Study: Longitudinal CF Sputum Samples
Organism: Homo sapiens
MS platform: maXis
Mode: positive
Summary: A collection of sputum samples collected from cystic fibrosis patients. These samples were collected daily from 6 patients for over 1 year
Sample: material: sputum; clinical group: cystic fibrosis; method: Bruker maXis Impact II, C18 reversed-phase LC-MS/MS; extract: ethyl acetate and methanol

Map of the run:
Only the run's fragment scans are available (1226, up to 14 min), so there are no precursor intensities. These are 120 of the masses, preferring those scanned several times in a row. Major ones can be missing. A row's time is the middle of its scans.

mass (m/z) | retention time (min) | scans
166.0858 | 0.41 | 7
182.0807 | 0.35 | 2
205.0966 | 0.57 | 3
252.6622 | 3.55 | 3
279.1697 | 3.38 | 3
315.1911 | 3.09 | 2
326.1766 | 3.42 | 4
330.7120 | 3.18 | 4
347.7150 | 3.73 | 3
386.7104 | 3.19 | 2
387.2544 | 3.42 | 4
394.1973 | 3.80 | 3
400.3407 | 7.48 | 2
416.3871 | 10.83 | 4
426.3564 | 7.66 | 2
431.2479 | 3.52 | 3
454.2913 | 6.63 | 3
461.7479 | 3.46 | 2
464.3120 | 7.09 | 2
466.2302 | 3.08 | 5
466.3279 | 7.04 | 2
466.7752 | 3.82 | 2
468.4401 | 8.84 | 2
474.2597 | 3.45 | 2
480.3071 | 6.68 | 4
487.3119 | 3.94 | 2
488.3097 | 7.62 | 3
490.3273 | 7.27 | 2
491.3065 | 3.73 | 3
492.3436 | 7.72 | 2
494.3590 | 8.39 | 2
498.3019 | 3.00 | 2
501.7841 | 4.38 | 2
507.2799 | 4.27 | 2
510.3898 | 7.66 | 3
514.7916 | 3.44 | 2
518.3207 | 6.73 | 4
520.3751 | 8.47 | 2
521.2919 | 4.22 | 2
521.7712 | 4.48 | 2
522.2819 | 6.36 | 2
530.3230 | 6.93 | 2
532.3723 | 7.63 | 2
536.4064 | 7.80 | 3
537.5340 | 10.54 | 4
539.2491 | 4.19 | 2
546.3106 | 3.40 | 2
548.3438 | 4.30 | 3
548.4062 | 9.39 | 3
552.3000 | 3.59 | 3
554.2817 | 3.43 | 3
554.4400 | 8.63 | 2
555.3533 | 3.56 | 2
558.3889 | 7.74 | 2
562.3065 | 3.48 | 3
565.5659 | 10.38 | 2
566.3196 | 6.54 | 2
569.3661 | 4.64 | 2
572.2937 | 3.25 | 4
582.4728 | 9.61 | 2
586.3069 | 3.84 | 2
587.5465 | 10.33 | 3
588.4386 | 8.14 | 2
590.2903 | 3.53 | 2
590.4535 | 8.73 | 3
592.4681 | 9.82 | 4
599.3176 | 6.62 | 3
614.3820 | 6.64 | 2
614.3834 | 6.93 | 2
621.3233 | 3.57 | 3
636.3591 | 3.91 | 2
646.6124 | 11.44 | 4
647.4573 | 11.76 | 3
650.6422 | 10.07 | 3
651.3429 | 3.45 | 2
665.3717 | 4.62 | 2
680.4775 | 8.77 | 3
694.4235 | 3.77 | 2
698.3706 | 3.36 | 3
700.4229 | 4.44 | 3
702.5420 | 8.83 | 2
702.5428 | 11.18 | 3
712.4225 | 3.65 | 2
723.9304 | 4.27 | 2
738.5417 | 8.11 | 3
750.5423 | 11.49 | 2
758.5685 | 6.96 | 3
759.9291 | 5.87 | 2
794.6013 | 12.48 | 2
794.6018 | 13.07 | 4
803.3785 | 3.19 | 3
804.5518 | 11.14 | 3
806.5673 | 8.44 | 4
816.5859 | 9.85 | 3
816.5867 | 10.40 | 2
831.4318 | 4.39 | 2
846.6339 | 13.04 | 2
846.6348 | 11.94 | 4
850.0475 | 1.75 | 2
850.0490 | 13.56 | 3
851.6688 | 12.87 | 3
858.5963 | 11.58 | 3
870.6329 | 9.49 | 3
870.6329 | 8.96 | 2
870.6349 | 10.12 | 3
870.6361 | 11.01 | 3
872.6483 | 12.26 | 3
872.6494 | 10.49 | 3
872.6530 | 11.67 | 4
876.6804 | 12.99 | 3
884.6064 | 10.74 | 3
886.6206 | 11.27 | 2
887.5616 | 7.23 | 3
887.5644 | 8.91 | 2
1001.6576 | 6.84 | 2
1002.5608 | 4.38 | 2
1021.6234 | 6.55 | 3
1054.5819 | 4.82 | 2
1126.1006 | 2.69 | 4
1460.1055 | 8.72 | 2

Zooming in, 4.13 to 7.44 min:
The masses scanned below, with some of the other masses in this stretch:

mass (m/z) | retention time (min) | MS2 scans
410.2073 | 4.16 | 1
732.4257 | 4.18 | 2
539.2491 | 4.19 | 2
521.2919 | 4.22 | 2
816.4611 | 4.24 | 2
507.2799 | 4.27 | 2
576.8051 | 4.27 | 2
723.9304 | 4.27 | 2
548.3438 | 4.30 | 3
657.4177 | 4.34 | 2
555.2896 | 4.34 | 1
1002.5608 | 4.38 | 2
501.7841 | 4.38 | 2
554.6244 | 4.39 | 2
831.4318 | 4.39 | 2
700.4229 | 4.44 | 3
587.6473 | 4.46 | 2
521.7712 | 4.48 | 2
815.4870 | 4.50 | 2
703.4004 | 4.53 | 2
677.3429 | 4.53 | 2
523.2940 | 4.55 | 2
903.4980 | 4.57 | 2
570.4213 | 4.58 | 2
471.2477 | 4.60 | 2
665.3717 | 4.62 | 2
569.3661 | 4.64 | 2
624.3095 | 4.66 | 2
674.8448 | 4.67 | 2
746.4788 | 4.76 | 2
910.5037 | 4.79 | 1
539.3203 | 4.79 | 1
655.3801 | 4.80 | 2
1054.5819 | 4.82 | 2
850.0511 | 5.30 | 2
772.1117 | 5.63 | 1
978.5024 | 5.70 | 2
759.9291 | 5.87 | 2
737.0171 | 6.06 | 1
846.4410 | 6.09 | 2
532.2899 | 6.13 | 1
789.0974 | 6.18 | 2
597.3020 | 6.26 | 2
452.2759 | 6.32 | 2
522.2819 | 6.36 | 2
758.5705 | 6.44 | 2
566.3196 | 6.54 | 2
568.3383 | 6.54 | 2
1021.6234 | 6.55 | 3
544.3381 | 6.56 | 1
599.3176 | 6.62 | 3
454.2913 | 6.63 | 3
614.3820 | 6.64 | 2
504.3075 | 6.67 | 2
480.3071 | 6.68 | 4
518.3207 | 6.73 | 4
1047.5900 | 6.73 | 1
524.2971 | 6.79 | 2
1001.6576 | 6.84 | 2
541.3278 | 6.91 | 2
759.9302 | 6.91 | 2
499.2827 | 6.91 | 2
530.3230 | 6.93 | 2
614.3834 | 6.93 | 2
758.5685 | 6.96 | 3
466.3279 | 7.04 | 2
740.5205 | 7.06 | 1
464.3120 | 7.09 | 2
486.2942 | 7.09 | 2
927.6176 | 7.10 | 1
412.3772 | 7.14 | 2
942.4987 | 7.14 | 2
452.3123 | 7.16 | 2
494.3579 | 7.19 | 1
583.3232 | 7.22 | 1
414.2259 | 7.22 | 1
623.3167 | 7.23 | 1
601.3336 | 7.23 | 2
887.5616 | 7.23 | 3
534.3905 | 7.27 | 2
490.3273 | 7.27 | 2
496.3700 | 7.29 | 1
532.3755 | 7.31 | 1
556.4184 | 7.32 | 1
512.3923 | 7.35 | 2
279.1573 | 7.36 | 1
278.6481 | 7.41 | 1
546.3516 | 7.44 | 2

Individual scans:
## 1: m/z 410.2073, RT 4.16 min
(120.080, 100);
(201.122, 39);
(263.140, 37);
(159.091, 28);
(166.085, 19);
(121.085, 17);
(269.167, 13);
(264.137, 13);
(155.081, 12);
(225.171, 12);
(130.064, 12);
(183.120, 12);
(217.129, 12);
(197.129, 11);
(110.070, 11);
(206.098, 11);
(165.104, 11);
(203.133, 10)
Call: Small ions: 159.091 C10H11N2+, 155.081 C7H11N2O2+, 130.064 C9H8N+, 120.080 C8H10N+. No confident formula. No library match.

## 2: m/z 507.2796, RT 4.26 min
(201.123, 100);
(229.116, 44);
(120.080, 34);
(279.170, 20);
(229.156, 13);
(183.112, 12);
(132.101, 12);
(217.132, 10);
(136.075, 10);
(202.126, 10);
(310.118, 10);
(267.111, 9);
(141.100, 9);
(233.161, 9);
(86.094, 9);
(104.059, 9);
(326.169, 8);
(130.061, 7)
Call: Ion C25H39N4O7+, likely [M+H]+ of C25H38N4O7; structure open. Confidence 0.99. Likely class: Polypeptides.
Annotated peaks: 326.169 C15H24N3O5+; 279.170 C15H23N2O3+; 233.161 C9H21N4O3+; 201.123 C9H17N2O3+; 183.112 C9H15N2O2+; 136.075 C8H10NO+; 132.101 C6H14NO2+; 130.061 C4H8N3O2+; 120.080 C8H10N+

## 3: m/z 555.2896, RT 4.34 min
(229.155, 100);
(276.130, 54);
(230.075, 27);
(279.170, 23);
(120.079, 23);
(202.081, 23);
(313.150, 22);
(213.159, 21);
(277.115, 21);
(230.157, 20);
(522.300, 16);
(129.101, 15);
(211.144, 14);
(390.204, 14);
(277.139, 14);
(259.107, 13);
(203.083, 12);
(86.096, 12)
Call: Small ions: 129.101 C6H13N2O+, 86.096 C5H12N+. No confident formula. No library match.

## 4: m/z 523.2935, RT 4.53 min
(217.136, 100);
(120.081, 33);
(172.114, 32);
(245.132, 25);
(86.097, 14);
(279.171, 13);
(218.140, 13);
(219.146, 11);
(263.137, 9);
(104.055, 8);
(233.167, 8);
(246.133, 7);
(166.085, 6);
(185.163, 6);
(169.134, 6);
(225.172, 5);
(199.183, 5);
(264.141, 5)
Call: The ion is C26H43N4O5S+. Confidence 0.99.
Annotated peaks: 279.171 C18H21N3+•; 264.141 C15H22NOS+; 233.167 C11H25N2OS+; 217.136 C10H21N2OS+; 185.163 C10H21N2O+; 172.114 C9H18NS+; 169.134 C9H17N2O+

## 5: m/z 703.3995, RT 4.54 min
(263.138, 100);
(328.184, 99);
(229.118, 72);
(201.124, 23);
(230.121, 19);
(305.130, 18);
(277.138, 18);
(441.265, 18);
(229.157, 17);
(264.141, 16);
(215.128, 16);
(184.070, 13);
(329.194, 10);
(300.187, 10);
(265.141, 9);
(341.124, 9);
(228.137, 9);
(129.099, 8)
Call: Ion C35H55N6O9+, likely [M+H]+ of C35H54N6O9; structure open. Confidence 0.92.
Annotated peaks: 441.265 C16H37N6O8+; 329.194 C17H29O6+; 305.130 C7H21N4O9+; 300.187 C9H26N5O6+; 277.138 C11H21N2O6+; 263.138 C14H19N2O3+; 229.157 C14H19N3+•; 228.137 C15H18NO+; 184.070 C7H10N3O3+

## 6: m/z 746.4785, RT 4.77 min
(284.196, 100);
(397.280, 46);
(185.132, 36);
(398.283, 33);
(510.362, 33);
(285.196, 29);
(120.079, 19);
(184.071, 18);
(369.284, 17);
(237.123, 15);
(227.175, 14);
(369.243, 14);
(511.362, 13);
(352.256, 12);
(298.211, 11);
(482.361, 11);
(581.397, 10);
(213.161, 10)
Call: Ion C38H64N7O8+, likely [M+H]+ of C38H63N7O8; structure open. Confidence 0.94. Likely class: Polypeptides.
Annotated peaks: 510.362 C26H48N5O5+; 482.361 C31H48NO3+; 398.283 C29H36N+; 397.280 C20H37N4O4+; 369.284 C19H37N4O3+; 369.243 C13H33N6O6+; 298.211 C15H28N3O3+; 285.196 C18H25N2O+; 284.196 C14H26N3O3+; 237.123 C12H17N2O3+; 227.175 C12H23N2O2+; 185.132 C14H17+; 184.071 C7H10N3O3+

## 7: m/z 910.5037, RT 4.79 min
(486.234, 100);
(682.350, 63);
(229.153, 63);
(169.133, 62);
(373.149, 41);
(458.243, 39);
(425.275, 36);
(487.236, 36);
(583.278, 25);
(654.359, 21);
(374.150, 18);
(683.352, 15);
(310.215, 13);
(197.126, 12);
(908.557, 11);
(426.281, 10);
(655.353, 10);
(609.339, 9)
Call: Small ions: 169.133 C9H17N2O+. No confident formula. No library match.

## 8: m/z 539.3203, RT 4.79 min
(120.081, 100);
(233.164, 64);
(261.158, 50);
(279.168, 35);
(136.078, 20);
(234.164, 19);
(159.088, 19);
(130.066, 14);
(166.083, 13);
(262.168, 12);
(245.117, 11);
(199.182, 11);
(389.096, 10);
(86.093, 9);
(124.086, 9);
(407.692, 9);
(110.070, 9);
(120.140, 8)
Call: Ion C30H43N4O5+, likely [M+H]+ of C30H42N4O5; structure open. This scan alone may not settle the call. Confidence 0.72.
Annotated peaks: 245.117 C15H17O3+; 233.164 C14H21N2O+; 159.088 C5H11N4O2+; 124.086 C6H10N3+; 120.081 C8H10N+; 110.070 C5H8N3+

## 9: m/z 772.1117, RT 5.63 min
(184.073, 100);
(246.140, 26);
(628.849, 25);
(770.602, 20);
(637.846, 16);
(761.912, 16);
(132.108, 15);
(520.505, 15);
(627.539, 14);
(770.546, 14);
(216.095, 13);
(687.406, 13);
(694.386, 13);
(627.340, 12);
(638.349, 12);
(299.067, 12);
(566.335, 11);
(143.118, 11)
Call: Small ions: 143.118 C7H15N2O+. No confident formula. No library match.

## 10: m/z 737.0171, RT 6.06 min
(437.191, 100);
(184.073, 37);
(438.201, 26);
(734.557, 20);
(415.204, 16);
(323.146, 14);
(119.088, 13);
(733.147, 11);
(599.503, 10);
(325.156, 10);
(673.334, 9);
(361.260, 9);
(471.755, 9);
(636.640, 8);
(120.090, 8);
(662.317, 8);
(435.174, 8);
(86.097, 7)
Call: No confident formula. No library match.

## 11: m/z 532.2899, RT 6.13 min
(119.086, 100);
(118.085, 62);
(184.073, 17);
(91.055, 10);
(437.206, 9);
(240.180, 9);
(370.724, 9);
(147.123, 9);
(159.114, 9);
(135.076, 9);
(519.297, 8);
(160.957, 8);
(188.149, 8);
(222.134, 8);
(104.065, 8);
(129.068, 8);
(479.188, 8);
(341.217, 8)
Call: Small ions: 147.123 C5H15N4O+. No confident formula. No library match.

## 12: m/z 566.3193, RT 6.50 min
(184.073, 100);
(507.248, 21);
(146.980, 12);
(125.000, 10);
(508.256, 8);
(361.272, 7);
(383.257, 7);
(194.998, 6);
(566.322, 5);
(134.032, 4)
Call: The ion is C28H50NNaO7P+. Confidence 1.00. Likely class: Glycerophospholipids.
Annotated peaks: 566.322 C28H50NNaO7P+ (precursor); 383.257 C25H35O3+; 361.272 C23H37O3+

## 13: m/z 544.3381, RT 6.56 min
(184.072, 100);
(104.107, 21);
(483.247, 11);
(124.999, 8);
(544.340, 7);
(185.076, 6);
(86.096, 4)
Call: Probably LPC 20:4, C28H50NO7P, as [M+H]+. Confidence 0.88.
Annotated peaks: 544.340 C28H51NO7P+ (precursor); 184.072 C5H15NO4P+; 124.999 C2H6O4P+; 104.107 C5H14NO+; 86.096 C5H12N+

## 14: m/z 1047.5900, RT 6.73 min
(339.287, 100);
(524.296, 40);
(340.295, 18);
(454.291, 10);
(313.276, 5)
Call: Ion formula probably C48H93N2O18P2+.

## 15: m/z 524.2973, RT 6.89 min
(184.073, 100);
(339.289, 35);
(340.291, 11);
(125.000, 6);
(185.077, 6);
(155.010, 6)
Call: Lipid LPS 18:1 (C24H46NO9P, [M+H]+); chains and positions are not fixed. Confidence 0.99.
Annotated peaks: 339.289 C21H39O3+; 184.073 C5H15NO4P+; 155.010 C3H8O5P+; 125.000 C2H6O4P+

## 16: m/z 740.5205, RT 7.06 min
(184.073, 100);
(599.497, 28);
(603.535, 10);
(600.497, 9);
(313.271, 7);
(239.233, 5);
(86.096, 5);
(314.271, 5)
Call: The ion is C41H75NO8P+. Confidence 1.00. Likely class: Glycerophospholipids.
Annotated peaks: 184.073 C5H15NO4P+; 86.096 C5H12N+

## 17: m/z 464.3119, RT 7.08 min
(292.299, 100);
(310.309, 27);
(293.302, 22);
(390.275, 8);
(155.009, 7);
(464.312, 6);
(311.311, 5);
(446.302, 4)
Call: C23H46NO6P, seen as [M+H]+: LPE O-18:2. Class: ether lysophosphatidylethanolamine.
Annotated peaks: 464.312 C23H47NO6P+ (precursor); 446.302 C23H45NO5P+ (loss of H2O); 390.275 C20H41NO4P+ (loss of C3H6O2); 310.309 C20H40NO+; 292.299 C20H38N+; 155.009 C3H8O5P+

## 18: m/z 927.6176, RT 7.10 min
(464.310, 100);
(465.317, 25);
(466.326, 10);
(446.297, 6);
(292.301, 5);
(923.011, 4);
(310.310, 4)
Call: Comes out with scan 17, and together they fit one molecule, C23H46NO6P, as [M+H]+ there and [2M+H]+ here. The ion is then C46H93N2O12P2+.
Annotated peaks: 466.326 C27H46O6+•; 464.310 C27H44O6+•; 310.310 C20H40NO+

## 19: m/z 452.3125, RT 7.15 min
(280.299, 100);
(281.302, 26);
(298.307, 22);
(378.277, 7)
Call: Ion formula probably C22H47NO6P+. This scan alone may not settle the call. Confidence 0.90.
Annotated peaks: 280.299 C19H38N+

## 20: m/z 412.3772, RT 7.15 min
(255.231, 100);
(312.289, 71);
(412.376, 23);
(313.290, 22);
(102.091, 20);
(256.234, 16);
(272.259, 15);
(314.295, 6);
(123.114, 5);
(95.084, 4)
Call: Ion formula probably C25H50NO3+. This scan alone may not settle the call. Confidence 0.84.
Annotated peaks: 412.376 C25H50NO3+ (precursor); 312.289 C19H38NO2+; 255.231 C16H31O2+; 102.091 C5H12NO+; 95.084 C7H11+

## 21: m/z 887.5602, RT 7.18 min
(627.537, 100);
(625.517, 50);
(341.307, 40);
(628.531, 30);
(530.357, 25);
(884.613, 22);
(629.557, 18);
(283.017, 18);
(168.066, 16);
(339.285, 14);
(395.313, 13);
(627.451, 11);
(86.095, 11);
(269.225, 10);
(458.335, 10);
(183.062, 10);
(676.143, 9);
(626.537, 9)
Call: No confident formula. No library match.

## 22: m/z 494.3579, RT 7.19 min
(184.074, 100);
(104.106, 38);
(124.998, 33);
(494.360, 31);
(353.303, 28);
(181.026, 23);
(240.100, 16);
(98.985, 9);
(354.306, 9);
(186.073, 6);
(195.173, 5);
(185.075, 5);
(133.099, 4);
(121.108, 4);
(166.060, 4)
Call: A weak lead: LPC O-17:1, C25H52NO6P, [M+H]+. This scan alone may not settle the call. Confidence 0.54.
Annotated peaks: 494.360 C25H53NO6P+ (precursor); 353.303 C22H41O3+; 240.100 C8H19NO5P+; 184.074 C5H15NO4P+; 181.026 C5H10O5P+; 104.106 C5H14NO+

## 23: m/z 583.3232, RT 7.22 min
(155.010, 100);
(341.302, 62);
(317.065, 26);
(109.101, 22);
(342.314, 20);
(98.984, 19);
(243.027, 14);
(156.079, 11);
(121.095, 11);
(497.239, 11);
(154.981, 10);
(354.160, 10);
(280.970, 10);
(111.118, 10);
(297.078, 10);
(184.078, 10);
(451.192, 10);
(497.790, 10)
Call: Ion formula probably C27H52O11P+. This scan alone may not settle the call. Confidence 0.81.
Annotated peaks: 243.027 C13H7O5+; 155.010 C3H8O5P+; 109.101 C8H13+; 98.984 H4O4P+

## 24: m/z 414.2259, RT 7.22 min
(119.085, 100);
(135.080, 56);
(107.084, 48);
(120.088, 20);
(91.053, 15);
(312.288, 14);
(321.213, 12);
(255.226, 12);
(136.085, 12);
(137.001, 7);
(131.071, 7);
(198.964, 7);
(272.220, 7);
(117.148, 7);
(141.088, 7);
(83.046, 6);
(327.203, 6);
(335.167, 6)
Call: Ion formula probably C24H32NO5+. Confidence 0.56.
Annotated peaks: 135.080 C9H11O+; 119.085 C9H11+; 91.053 C7H7+

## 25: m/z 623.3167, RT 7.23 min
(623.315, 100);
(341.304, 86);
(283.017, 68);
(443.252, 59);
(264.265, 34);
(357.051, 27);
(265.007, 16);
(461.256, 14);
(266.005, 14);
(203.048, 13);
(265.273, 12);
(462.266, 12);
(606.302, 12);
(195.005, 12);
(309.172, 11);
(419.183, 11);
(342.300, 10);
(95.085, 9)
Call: The ion is C27H53NaO12P+. This scan alone may not settle the call.

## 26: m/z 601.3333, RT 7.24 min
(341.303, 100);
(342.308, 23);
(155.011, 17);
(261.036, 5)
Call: A weak lead: LPI 18:0, C27H53O12P, [M+H]+. Confidence 0.70.
Annotated peaks: 341.303 C21H41O3+; 261.036 C6H14O9P+; 155.011 C3H8O5P+

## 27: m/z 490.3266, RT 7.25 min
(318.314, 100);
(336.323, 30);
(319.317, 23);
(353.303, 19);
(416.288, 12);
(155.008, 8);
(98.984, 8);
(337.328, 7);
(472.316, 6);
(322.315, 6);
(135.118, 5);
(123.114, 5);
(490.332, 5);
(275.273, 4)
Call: A weak lead: LPE O-20:3, C25H48NO6P, [M+H]+. This scan alone may not settle the call. Confidence 0.59.
Annotated peaks: 490.332 C25H49NO6P+ (precursor); 472.316 C25H47NO5P+ (loss of H2O); 353.303 C22H41O3+; 318.314 C22H40N+; 275.273 C20H35+; 98.984 H4O4P+

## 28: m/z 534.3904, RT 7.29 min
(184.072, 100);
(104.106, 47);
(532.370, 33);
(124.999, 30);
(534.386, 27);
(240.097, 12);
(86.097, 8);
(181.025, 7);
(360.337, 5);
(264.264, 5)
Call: Ion C28H57NO6P+, likely [M+H]+ of C28H56NO6P; structure open. Confidence 0.87. Likely class: Glycerophospholipids.
Annotated peaks: 534.386 C28H57NO6P+ (precursor); 184.072 C5H15NO4P+; 181.025 C5H10O5P+; 124.999 C2H6O4P+; 104.106 C5H14NO+; 86.097 C5H12N+

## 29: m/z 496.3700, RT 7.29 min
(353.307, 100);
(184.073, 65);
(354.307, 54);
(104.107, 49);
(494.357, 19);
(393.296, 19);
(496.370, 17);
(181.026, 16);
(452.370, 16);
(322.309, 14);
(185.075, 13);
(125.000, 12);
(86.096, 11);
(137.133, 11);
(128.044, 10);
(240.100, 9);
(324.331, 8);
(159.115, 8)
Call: Small ions: 104.107 C5H14NO+, 86.096 C5H12N+. No confident formula. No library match.

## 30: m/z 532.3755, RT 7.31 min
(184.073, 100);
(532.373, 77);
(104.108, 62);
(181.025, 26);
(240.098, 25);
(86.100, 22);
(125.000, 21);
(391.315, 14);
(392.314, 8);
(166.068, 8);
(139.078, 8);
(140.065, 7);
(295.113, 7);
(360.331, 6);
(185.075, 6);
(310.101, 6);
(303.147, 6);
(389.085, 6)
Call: The ion is C28H55NO6P+. Confidence 0.94.
Annotated peaks: 532.373 C28H55NO6P+ (precursor); 392.314 C24H42NO3+; 240.098 C8H19NO5P+; 184.073 C5H15NO4P+; 181.025 C5H10O5P+; 125.000 C2H6O4P+; 104.108 C5H14NO+

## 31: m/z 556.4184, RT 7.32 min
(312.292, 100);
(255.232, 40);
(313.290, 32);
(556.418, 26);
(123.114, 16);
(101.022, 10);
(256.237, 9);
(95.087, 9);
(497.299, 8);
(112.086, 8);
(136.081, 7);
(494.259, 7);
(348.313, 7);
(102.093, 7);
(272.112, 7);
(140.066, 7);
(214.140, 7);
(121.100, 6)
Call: Ion formula probably C31H58NO7+. This scan alone may not settle the call.

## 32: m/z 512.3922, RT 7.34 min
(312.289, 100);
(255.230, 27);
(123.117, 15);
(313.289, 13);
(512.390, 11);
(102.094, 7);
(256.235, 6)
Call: Ion formula probably C29H54NO6+. This scan alone may not settle the call. Confidence 0.79.
Annotated peaks: 512.390 C29H54NO6+ (precursor); 312.289 C19H38NO2+; 123.117 C9H15+

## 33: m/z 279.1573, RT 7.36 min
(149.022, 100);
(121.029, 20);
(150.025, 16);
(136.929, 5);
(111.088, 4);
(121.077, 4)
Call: Ion C16H23O4+, likely [M+H]+ of C16H22O4; structure open. Confidence 0.92. Likely class: Benzene and substituted derivatives. This scan alone may not settle the call.
Annotated peaks: 149.022 C8H5O3+; 121.029 C7H5O2+
Structure candidates for C16H22O4 [M+H]+, most likely first: Dibutyl phthalate, CCCCOC(=O)c1ccccc1C(=O)OCCCC: 28%; Diisobutyl phthalate, CC(C)COC(=O)c1ccccc1C(=O)OCC(C)C: 11%; MEHP, CCCCC(CC)COC(=O)c1ccccc1C(=O)O: 3%; something else: 58%

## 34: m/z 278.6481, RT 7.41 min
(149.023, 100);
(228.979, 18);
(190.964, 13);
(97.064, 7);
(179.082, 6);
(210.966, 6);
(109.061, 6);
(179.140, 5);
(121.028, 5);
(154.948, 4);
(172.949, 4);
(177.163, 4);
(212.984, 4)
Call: Reads as inorganic or metal-containing ion. This scan alone may not settle the call. Confidence 0.78.

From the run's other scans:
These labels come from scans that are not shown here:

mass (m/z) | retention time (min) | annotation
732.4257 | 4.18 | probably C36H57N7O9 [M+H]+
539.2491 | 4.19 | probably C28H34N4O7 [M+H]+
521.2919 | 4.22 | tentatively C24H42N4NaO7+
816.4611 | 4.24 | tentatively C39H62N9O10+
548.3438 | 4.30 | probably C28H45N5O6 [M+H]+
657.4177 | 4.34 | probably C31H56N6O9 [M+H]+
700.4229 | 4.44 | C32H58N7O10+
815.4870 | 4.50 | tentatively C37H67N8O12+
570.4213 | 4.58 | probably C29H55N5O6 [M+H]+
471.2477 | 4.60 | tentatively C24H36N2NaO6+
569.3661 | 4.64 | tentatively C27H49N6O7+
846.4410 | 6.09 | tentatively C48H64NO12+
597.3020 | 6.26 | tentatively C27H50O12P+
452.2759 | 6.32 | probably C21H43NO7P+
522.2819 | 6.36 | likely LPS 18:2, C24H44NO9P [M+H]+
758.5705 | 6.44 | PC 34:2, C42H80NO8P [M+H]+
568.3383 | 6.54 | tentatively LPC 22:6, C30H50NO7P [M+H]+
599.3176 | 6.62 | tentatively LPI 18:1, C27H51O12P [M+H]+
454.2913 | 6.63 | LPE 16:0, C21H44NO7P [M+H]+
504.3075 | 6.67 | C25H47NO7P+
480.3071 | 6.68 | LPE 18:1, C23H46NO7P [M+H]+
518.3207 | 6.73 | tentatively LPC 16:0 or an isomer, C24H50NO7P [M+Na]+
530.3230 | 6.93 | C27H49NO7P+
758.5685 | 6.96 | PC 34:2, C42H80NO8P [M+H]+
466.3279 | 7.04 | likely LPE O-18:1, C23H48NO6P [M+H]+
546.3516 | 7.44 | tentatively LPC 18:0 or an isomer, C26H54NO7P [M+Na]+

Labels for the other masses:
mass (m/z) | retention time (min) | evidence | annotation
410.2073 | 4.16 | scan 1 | unassigned
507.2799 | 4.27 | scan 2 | probably C25H38N4O7 [M+H]+
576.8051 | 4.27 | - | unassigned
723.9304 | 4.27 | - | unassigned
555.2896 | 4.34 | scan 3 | unassigned
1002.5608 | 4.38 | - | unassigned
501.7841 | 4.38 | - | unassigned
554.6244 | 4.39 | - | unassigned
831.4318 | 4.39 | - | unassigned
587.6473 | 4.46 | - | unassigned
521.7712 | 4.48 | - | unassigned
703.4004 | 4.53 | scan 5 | probably C35H54N6O9 [M+H]+
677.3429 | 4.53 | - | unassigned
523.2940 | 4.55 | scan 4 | C26H43N4O5S+
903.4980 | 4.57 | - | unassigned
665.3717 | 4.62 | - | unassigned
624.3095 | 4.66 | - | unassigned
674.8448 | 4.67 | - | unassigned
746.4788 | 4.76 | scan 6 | probably C38H63N7O8 [M+H]+
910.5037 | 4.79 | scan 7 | unassigned
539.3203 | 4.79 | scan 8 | probably C30H42N4O5 [M+H]+
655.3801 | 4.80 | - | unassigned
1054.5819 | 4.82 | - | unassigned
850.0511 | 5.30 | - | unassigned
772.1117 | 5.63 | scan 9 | unassigned
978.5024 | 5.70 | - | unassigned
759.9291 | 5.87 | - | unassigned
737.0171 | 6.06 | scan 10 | unassigned
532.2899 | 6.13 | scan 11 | unassigned
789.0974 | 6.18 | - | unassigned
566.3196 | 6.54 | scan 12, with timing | probably [M+Na]+ of the molecule that gives 544.3381 (likely LPC 20:4)
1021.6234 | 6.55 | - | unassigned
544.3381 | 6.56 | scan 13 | likely LPC 20:4, C28H50NO7P [M+H]+
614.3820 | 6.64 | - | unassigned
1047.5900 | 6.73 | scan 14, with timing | probably [2M+H]+ of the molecule that gives 524.2971 (LPS 18:1)
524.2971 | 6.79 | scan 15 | LPS 18:1, C24H46NO9P [M+H]+
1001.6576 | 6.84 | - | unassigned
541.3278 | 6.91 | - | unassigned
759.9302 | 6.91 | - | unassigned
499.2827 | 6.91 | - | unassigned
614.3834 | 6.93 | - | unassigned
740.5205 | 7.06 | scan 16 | C41H75NO8P+
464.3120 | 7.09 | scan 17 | putatively LPE O-18:2, C23H46NO6P [M+H]+
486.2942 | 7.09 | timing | probably [M+Na]+ of the molecule that gives 464.3120 (putatively LPE O-18:2)
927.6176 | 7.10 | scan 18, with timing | probably [2M+H]+ of the molecule that gives 464.3120 (putatively LPE O-18:2)
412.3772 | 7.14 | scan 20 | tentatively C25H50NO3+
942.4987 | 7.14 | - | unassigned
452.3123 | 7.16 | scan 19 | tentatively C22H47NO6P+
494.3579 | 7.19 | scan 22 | tentatively LPC O-17:1, C25H52NO6P [M+H]+
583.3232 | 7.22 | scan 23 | tentatively C27H52O11P+
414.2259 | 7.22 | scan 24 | tentatively C24H32NO5+
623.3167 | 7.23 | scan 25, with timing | probably [M+Na]+ of the molecule that gives 601.3336 (tentatively LPI 18:0)
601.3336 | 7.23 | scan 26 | tentatively LPI 18:0, C27H53O12P [M+H]+
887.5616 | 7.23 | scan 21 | unassigned
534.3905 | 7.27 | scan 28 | probably C28H56NO6P [M+H]+
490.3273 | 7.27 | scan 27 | tentatively LPE O-20:3, C25H48NO6P [M+H]+
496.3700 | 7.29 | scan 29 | unassigned
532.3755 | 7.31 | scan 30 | C28H55NO6P+
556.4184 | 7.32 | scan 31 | tentatively C31H58NO7+
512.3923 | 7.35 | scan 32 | tentatively C29H54NO6+
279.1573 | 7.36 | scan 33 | probably C16H22O4 [M+H]+
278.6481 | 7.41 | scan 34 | probably an inorganic or metal-containing ion

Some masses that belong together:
- At 6.56 min, 2 masses probably come from one molecule, likely LPC 20:4 (C28H50NO7P): 544.3381 [M+H]+ and 566.3196 [M+Na]+.
- At 6.79 min, 2 masses probably come from one molecule, LPS 18:1 (C24H46NO9P): 524.2971 [M+H]+ and 1047.5900 [2M+H]+.
- At 7.09 min, 3 masses probably come from one molecule, putatively LPE O-18:2 (C23H46NO6P): 464.3120 [M+H]+, 486.2942 [M+Na]+ and 927.6176 [2M+H]+.
- At 7.23 min, 2 masses probably come from one molecule, tentatively LPI 18:0 (C27H53O12P): 601.3336 [M+H]+ and 623.3167 [M+Na]+.